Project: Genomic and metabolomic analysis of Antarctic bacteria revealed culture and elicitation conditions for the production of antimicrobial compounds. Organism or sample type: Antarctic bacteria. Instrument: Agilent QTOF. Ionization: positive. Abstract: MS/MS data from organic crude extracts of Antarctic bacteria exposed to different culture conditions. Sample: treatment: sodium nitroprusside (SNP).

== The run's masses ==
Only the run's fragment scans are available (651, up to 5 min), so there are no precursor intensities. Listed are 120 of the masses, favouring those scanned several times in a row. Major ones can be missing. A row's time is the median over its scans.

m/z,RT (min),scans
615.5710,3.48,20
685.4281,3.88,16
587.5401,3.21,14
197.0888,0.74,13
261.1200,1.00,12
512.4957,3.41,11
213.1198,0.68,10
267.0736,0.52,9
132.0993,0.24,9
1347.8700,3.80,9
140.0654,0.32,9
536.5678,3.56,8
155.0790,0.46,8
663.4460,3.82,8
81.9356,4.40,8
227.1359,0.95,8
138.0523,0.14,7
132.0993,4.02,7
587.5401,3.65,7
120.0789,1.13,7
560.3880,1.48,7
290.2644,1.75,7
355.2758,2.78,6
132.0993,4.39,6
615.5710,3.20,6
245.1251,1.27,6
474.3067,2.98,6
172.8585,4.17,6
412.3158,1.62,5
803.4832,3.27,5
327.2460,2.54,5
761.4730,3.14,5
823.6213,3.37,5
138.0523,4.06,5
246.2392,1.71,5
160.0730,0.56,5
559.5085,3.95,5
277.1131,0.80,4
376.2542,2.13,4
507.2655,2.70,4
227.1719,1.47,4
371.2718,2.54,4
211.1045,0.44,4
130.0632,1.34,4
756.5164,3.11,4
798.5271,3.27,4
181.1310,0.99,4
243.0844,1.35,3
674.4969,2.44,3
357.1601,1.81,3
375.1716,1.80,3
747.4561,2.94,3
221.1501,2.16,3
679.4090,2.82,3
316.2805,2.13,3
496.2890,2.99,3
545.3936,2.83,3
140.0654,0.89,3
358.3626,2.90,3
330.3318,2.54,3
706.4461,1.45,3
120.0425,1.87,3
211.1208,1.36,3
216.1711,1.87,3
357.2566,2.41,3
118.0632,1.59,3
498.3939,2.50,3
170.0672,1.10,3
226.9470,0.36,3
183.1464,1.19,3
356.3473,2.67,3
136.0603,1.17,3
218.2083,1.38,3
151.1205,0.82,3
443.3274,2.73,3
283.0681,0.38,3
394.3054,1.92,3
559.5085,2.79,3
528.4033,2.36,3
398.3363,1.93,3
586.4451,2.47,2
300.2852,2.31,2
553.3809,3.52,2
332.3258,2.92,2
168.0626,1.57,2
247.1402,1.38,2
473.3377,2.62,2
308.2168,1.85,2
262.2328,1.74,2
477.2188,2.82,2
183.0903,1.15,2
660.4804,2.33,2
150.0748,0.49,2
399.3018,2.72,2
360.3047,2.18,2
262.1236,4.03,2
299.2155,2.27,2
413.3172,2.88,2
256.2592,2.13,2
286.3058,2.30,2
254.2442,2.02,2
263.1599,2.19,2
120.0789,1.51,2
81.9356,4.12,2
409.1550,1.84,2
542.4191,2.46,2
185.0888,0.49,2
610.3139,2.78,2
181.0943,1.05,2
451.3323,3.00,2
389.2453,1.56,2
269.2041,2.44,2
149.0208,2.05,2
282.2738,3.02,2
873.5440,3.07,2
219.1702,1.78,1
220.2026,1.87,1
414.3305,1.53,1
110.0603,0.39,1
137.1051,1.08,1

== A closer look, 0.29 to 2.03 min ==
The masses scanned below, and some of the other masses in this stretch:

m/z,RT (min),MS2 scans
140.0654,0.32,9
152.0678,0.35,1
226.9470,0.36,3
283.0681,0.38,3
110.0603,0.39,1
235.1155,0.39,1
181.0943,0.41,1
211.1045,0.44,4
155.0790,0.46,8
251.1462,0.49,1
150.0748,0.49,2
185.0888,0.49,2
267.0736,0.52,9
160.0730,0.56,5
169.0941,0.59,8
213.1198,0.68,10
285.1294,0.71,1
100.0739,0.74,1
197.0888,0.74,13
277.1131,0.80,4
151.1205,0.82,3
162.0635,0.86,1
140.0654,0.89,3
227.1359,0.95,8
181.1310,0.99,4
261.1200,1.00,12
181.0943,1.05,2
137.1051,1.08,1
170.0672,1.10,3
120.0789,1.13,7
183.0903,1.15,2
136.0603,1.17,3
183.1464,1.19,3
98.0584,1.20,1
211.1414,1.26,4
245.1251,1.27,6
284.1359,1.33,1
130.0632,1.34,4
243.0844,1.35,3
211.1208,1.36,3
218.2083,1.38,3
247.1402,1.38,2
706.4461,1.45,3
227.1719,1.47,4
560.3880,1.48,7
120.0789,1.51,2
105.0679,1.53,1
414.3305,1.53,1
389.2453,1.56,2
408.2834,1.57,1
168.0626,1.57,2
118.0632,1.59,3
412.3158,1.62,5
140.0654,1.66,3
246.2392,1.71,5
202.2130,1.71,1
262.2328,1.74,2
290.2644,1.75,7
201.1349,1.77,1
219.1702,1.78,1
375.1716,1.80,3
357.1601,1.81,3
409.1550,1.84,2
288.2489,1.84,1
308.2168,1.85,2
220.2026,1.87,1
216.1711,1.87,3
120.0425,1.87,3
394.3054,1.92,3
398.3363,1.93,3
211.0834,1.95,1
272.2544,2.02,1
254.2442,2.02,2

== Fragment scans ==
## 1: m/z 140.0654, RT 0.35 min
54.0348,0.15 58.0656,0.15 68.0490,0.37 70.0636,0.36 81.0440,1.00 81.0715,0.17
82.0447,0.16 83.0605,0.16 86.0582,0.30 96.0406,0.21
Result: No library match. Formula: undetermined. Fragments with one fitting formula: 86.0582 C4H8NO+, 70.0636 C4H8N+.

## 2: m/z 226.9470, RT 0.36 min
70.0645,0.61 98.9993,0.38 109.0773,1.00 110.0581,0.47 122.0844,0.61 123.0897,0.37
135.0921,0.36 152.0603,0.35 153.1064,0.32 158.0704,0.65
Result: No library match. Formula: undetermined.

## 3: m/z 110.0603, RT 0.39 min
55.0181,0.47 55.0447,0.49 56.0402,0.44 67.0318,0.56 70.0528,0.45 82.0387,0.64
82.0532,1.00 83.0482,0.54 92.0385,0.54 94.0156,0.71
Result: Likely formula C6H7NO ([M+H]+, ion C6H8NO+).

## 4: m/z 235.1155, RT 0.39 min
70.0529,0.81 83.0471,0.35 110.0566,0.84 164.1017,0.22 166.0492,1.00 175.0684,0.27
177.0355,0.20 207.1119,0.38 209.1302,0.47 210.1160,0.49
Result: Composition C11H15N4O2+; not identified further. This scan alone may not settle the call.

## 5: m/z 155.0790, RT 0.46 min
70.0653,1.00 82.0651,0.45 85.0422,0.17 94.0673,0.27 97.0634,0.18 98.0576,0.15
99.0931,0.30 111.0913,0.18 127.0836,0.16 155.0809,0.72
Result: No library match. Formula: undetermined. Losses from the precursor: CO to 127.0836. Fragments with one fitting formula: 70.0653 C4H8N+.

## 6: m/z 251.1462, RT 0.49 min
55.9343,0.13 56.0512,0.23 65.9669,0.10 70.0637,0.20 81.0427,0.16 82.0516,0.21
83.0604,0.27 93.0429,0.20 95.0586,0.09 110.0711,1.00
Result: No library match. Formula: undetermined. Fragments with one fitting formula: 83.0604 C4H7N2+, 70.0637 C4H8N+.

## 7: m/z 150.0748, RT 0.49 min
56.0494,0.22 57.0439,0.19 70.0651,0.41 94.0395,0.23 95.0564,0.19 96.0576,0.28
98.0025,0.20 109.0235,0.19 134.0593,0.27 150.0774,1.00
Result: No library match. Formula: undetermined. Fragments with one fitting formula: 70.0651 C4H8N+, 57.0439 C2H5N2+, 56.0494 C3H6N+.

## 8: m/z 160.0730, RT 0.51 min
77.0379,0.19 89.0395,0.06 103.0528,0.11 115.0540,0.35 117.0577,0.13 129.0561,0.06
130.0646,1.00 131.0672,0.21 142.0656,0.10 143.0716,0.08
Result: Tentatively quinolin-4-ylmethanol, OCc1ccnc2ccccc12 (C10H9NO, [M+H]+). (p = 0.58). Class: Quinolines and derivatives.
Peak assignments:
77.0379: C6H5+ loss of C4H5NO
89.0395: C7H5+ loss of C3H5NO
103.0528: C8H7+ loss of C2H3NO
115.0540: C9H7+ loss of CH3NO
130.0646: C9H8N+ loss of CH2O
142.0656: C10H8N+ loss of H2O
Chance of each structure for C10H9NO [M+H]+:
quinolin-4-ylmethanol, OCc1ccnc2ccccc12 0.58
other 0.42

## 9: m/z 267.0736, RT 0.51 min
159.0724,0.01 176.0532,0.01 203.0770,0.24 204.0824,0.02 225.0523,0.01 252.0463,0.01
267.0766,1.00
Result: Best ion formula, uncertain: C10H16N2NaO3S+. (p = 0.70).
Peak assignments:
176.0532: C10H10NS+
203.0770: C9H12N2NaO2+ loss of CH4OS
267.0766: C10H16N2NaO3S+ (precursor)
Chance of each structure for C10H16N2O3S [M+Na]+:
Cyclo(L-Pro-OMet), C[S+]([O-])CCC1NC(=O)C2CCCN2C1=O 0.41
other 0.59

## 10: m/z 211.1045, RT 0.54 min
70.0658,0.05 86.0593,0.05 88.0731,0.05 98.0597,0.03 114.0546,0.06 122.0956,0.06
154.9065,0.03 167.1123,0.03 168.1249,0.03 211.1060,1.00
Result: Tentatively Cyclic-Pro-hyp, O=C1C2CC(O)CN2C(=O)C2CCCN12 or a related isomer (C10H14N2O3, [M+H]+). (p = 0.55). Class: Carboxylic acids and derivatives. This scan alone may not settle the call.
Peak assignments:
70.0658: C4H8N+ loss of C6H7NO3
86.0593: C4H8NO+ loss of C6H7NO2
98.0597: C5H8NO+ loss of C5H7NO2
114.0546: C5H8NO2+ loss of C5H7NO
122.0956: C8H12N+ loss of C2H3NO3
211.1060: C10H15N2O3+ (precursor)

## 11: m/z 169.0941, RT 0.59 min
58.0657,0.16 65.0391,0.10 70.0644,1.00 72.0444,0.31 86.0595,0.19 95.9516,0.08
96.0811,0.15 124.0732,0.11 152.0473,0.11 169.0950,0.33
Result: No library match. Formula: undetermined. Losses from the precursor: CH3NO to 124.0732. Fragments with one fitting formula: 96.0811 C6H10N+, 86.0595 C4H8NO+, 72.0444 C3H6NO+, 70.0644 C4H8N+, 58.0657 C3H8N+.

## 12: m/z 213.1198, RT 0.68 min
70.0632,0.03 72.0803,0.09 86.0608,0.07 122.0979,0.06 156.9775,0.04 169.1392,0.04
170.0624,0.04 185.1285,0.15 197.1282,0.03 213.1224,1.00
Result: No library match. Formula: undetermined. Fragments with one fitting formula: 86.0608 C4H8NO+, 72.0803 C4H10N+.

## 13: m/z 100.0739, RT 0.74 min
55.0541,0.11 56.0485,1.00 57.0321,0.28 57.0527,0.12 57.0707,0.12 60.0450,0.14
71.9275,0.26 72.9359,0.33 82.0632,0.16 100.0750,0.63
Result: Likely formula C5H9NO ([M+H]+, ion C5H10NO+). (p = 0.74).
Peak assignments:
55.0541: C4H7+ loss of CH3NO
56.0485: C3H6N+ loss of C2H4O
57.0321: C3H5O+ loss of C2H5N
57.0707: C4H9+ loss of HNCO
60.0450: C2H6NO+ loss of C3H4
82.0632: C5H8N+ loss of H2O
100.0750: C5H10NO+ (precursor)
Chance of each structure for C5H11NO2 [M+H-H2O]+:
5-aminopentanoate, NCCCCC(=O)O 0.10
other 0.90

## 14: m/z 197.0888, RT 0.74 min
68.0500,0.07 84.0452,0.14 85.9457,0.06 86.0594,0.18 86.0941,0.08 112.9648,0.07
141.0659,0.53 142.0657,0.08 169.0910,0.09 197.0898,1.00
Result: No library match. Formula: undetermined. Fragments with one fitting formula: 86.0594 C4H8NO+, 84.0452 C4H6NO+, 68.0500 C4H6N+.

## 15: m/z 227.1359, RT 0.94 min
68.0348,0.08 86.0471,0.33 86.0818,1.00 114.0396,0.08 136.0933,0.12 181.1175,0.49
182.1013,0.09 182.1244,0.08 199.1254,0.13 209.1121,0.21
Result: Best ion formula, uncertain: C11H19N2O3+. This scan alone may not settle the call.

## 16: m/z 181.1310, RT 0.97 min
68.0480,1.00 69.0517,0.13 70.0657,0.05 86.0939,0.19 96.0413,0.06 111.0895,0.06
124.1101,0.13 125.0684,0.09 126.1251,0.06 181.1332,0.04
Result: Composition C10H17N2O+; not identified further. This scan alone may not settle the call. (p = 0.95).
Peak assignments:
68.0480: C4H6N+ loss of C6H11NO
70.0657: C4H8N+ loss of C6H9NO
124.1101: C8H14N+ loss of C2H3NO
181.1332: C10H17N2O+ (precursor)

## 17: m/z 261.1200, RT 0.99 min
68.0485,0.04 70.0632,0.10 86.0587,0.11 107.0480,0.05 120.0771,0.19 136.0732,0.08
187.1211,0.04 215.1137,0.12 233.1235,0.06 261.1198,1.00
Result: Tentatively cyclo(tyrosyl-prolyl), O=C1NC(Cc2ccc(O)cc2)C(=O)N2CCCC12 or a related isomer (C14H16N2O3, [M+H]+). This scan alone may not settle the call. (p = 0.53).
Peak assignments:
68.0485: C4H6N+ loss of C10H11NO3
86.0587: C4H8NO+ loss of C10H9NO2
107.0480: C7H7O+ loss of C7H10N2O2
187.1211: C12H15N2+ loss of C2H2O3
261.1198: C14H17N2O3+ (precursor)

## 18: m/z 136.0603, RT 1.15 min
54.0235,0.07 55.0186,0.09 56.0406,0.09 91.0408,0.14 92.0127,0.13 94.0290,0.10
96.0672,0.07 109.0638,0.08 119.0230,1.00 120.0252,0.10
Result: Best ion formula, uncertain: C5H6N5+. This scan alone may not settle the call.

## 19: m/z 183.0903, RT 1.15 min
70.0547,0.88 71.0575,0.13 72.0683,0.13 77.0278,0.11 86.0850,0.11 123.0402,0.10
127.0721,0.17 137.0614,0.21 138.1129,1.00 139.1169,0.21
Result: Composition C12H11N2+; not identified further. This scan alone may not settle the call. Some main peaks are unassigned, so the spectrum may be mixed.

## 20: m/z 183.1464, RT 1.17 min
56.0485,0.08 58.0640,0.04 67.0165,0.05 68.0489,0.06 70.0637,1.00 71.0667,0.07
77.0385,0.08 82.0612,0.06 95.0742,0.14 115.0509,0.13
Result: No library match. Formula: undetermined. Fragments with one fitting formula: 70.0637 C4H8N+, 56.0485 C3H6N+.

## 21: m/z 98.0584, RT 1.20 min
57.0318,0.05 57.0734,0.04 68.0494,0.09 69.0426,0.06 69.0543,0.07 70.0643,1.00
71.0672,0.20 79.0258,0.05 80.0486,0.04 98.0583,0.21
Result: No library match. Formula: undetermined. Losses from the precursor: CO to 70.0643. Fragments with one fitting formula: 70.0643 C4H8N+, 68.0494 C4H6N+.

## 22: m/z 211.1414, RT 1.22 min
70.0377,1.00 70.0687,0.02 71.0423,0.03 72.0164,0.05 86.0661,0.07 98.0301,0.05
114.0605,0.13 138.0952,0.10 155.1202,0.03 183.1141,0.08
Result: Best ion formula, uncertain: C11H19N2O2+. Some main peaks are unassigned, so the spectrum may be mixed.

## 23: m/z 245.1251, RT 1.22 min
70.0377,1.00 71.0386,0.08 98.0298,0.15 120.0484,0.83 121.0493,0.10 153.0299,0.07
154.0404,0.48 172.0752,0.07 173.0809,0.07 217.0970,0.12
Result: Best ion formula, uncertain: C14H17N2O2+. This scan alone may not settle the call. Some main peaks are unassigned, so the spectrum may be mixed.

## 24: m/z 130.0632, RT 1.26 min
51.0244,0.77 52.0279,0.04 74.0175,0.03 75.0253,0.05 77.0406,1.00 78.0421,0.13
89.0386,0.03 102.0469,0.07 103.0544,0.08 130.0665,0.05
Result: Composition C9H8N+; not identified further. This scan alone may not settle the call. Some main peaks are unassigned, so the spectrum may be mixed.

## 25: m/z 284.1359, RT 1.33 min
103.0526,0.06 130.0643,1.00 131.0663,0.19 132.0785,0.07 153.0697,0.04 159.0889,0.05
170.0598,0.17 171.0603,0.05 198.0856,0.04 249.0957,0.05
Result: [M+H]+ of C16H17N3O2: cyclo(L-Trp-L-Pro), O=C1NC(Cc2c[nH]c3ccccc23)C(=O)N2CCCC12, or an isomer much like it. This scan alone may not settle the call. (p = 0.91).
Peak assignments:
103.0526: C8H7+ loss of C8H11N3O2
130.0643: C9H8N+ loss of C7H10N2O2
153.0697: C12H9+ loss of C4H9N3O2
170.0598: C11H8NO+ loss of C5H10N2O

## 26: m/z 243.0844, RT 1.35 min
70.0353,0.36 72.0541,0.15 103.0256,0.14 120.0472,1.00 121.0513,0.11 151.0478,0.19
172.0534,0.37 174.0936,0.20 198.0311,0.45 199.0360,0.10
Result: Composition C12H11N4O2+; not identified further. This scan alone may not settle the call.

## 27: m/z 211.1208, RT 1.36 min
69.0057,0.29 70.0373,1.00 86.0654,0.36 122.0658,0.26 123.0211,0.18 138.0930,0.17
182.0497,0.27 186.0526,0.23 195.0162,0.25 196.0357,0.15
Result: Best ion formula, uncertain: C14H15N2+. This scan alone may not settle the call. Some main peaks are unassigned, so the spectrum may be mixed.

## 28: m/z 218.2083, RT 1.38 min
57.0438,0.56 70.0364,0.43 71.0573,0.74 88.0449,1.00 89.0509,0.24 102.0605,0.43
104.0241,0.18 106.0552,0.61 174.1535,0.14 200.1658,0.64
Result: Composition C12H28NO2+; not identified further. This scan alone may not settle the call. Some main peaks are unassigned, so the spectrum may be mixed.

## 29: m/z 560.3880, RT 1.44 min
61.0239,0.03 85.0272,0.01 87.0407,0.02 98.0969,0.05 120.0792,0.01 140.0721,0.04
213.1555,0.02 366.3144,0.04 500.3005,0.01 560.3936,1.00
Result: Best ion formula, uncertain: C33H54NO6+. This scan alone may not settle the call.

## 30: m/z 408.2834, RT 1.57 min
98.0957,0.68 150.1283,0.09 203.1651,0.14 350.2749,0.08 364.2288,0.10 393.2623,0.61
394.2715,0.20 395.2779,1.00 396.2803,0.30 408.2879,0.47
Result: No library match. Formula: undetermined. Fragments with one fitting formula: 150.1283 C10H16N+, 98.0957 C6H12N+.

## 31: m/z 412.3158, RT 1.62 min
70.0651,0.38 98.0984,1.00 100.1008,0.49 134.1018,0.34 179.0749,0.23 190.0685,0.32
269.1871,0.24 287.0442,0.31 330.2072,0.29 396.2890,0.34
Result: Best ion formula, uncertain: C27H42NO2+. This scan alone may not settle the call.

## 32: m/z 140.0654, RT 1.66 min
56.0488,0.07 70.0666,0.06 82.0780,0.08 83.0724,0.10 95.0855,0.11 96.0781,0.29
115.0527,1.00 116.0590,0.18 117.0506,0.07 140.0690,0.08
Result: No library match. Formula: undetermined. Fragments with one fitting formula: 95.0855 C7H11+.

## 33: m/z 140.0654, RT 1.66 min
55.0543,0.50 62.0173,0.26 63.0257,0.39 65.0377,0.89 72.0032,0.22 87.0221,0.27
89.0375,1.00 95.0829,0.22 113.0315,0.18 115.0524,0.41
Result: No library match. Formula: undetermined. Losses from the precursor: C5H8 to 72.0032.

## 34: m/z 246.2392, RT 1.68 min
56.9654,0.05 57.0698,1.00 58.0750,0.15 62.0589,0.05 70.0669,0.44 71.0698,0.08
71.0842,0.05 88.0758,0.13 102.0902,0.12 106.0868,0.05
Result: Best ion formula, uncertain: C14H32NO2+. This scan alone may not settle the call. (p = 0.80).
Peak assignments:
57.0698: C4H9+ loss of C10H23NO2
62.0589: C2H8NO+ loss of C12H24O
71.0842: C5H11+ loss of C9H21NO2
88.0758: C4H10NO+ loss of C10H22O
102.0902: C5H12NO+ loss of C9H20O
106.0868: C4H12NO2+ loss of C10H20

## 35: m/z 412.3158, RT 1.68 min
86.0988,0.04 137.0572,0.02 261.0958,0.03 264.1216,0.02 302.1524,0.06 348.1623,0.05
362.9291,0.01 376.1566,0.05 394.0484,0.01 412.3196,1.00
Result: Best ion formula, uncertain: C27H42NO2+. This scan alone may not settle the call.

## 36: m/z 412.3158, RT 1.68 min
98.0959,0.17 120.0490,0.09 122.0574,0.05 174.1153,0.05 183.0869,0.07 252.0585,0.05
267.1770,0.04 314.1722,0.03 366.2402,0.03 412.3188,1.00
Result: Best ion formula, uncertain: C27H42NO2+. This scan alone may not settle the call.

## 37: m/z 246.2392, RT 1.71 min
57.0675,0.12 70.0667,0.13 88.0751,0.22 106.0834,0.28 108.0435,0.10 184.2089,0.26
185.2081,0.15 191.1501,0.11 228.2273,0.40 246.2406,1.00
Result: Composition C14H32NO2+; not identified further. This scan alone may not settle the call.

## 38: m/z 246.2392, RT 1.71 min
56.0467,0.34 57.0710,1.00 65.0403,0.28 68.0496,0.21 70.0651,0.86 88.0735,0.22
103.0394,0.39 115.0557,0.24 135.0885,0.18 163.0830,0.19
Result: Composition C14H32NO2+; not identified further. This scan alone may not settle the call.

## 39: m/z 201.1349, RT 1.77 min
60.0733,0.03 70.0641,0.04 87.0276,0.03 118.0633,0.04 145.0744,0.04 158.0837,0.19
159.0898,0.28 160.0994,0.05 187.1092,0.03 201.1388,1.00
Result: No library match. Formula: undetermined. Fragments with one fitting formula: 70.0641 C4H8N+.

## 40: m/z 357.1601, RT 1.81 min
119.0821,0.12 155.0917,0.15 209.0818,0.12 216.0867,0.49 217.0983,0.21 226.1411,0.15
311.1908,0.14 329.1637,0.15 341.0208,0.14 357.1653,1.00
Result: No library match. Formula: undetermined. Losses from the precursor: CO to 329.1637.

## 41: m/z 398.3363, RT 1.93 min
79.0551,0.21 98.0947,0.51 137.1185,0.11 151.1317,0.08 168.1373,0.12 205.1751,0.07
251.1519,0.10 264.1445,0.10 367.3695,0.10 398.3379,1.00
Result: Tentatively Solanidine, CC1CCC2C(C)C3C(CC4C5CC=C6CC(O)CCC6(C)C5CCC43C)N2C1 (C27H43NO, [M+H]+). This scan alone may not settle the call. (p = 0.51).
Peak assignments:
79.0551: C6H7+
98.0947: C6H12N+
168.1373: C10H18NO+
398.3379: C27H44NO+ (precursor)
Chance of each structure for C27H43NO [M+H]+:
Solanidine, CC1CCC2C(C)C3C(CC4C5CC=C6CC(O)CCC6(C)C5CCC43C)N2C1 0.51
Veralinine, CC1CCC(C(C)C2(C)CCC3C2=CCC2C3CC=C3CC(O)CCC32C)NC1 0.07
CC1CCC2C(C)C3C(CC4C5CCC6=CC(O)CCC6(C)C5CCC43C)N2C1 0.04
other 0.38

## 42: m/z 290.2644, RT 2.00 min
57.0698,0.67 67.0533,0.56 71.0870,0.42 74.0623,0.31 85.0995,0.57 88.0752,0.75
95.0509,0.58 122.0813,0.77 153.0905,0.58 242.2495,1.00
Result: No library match. Formula: undetermined. Fragments with one fitting formula: 88.0752 C4H10NO+, 85.0995 C6H13+, 57.0698 C4H9+.

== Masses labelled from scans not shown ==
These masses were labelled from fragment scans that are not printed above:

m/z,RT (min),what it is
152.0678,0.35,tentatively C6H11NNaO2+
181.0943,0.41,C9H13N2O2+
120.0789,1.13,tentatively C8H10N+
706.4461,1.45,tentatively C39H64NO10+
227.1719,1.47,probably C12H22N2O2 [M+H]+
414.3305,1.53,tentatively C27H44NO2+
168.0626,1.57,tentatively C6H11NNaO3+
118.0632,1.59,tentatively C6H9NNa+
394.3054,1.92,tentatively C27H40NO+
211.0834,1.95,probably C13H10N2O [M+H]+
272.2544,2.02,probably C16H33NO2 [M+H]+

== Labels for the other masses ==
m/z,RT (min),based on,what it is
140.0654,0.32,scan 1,no label
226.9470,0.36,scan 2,no label
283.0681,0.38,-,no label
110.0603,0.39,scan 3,probably C6H7NO [M+H]+
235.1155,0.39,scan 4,probably C11H15N4O2+
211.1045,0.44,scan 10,"tentatively Cyclic-Pro-hyp or an isomer, C10H14N2O3 [M+H]+"
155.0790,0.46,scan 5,no label
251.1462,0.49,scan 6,no label
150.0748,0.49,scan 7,no label
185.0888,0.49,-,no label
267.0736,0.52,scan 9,tentatively C10H16N2NaO3S+
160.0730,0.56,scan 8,"tentatively quinolin-4-ylmethanol, C10H9NO [M+H]+"
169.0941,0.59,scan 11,no label
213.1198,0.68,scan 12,no label
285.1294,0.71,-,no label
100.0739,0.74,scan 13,probably C5H9NO [M+H]+
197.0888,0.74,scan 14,no label
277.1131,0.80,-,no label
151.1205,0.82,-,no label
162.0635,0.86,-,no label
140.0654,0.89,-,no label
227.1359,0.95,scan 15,tentatively C11H19N2O3+
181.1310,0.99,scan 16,probably C10H17N2O+
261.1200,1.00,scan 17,"tentatively cyclo(tyrosyl-prolyl) or an isomer, C14H16N2O3 [M+H]+"
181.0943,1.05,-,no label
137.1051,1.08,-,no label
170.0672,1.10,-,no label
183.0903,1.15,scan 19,probably C12H11N2+ (the spectrum may be mixed)
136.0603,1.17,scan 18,tentatively C5H6N5+
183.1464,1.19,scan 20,no label
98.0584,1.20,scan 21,no label
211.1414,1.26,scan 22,tentatively C11H19N2O2+ (the spectrum may be mixed)
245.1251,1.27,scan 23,tentatively C14H17N2O2+ (the spectrum may be mixed)
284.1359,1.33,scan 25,"likely cyclo(L-Trp-L-Pro) or an isomer, C16H17N3O2 [M+H]+"
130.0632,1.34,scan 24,probably C9H8N+ (the spectrum may be mixed)
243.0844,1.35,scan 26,probably C12H11N4O2+
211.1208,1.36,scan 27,tentatively C14H15N2+ (the spectrum may be mixed)
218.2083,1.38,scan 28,probably C12H28NO2+ (the spectrum may be mixed)
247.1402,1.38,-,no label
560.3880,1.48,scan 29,tentatively C33H54NO6+
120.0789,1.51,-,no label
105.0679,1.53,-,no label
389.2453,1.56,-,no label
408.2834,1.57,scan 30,no label
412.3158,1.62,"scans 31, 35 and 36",tentatively C27H42NO2+
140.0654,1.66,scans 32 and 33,no label
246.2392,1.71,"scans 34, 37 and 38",tentatively C14H32NO2+
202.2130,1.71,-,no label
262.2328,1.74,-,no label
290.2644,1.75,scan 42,no label
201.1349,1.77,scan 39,no label
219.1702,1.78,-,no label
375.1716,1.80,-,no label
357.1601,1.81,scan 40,no label
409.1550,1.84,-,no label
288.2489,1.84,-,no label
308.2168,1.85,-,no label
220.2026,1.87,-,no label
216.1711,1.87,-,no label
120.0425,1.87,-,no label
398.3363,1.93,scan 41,"tentatively Solanidine, C27H43NO [M+H]+"
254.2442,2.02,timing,probably [M+H-H2O]+ of the molecule that gives 272.2544 (C16H33NO2)

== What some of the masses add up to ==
- At 2.02 min, 2 masses probably come from one molecule, C16H33NO2: 272.2544 [M+H]+ and 254.2442 [M+H-H2O]+.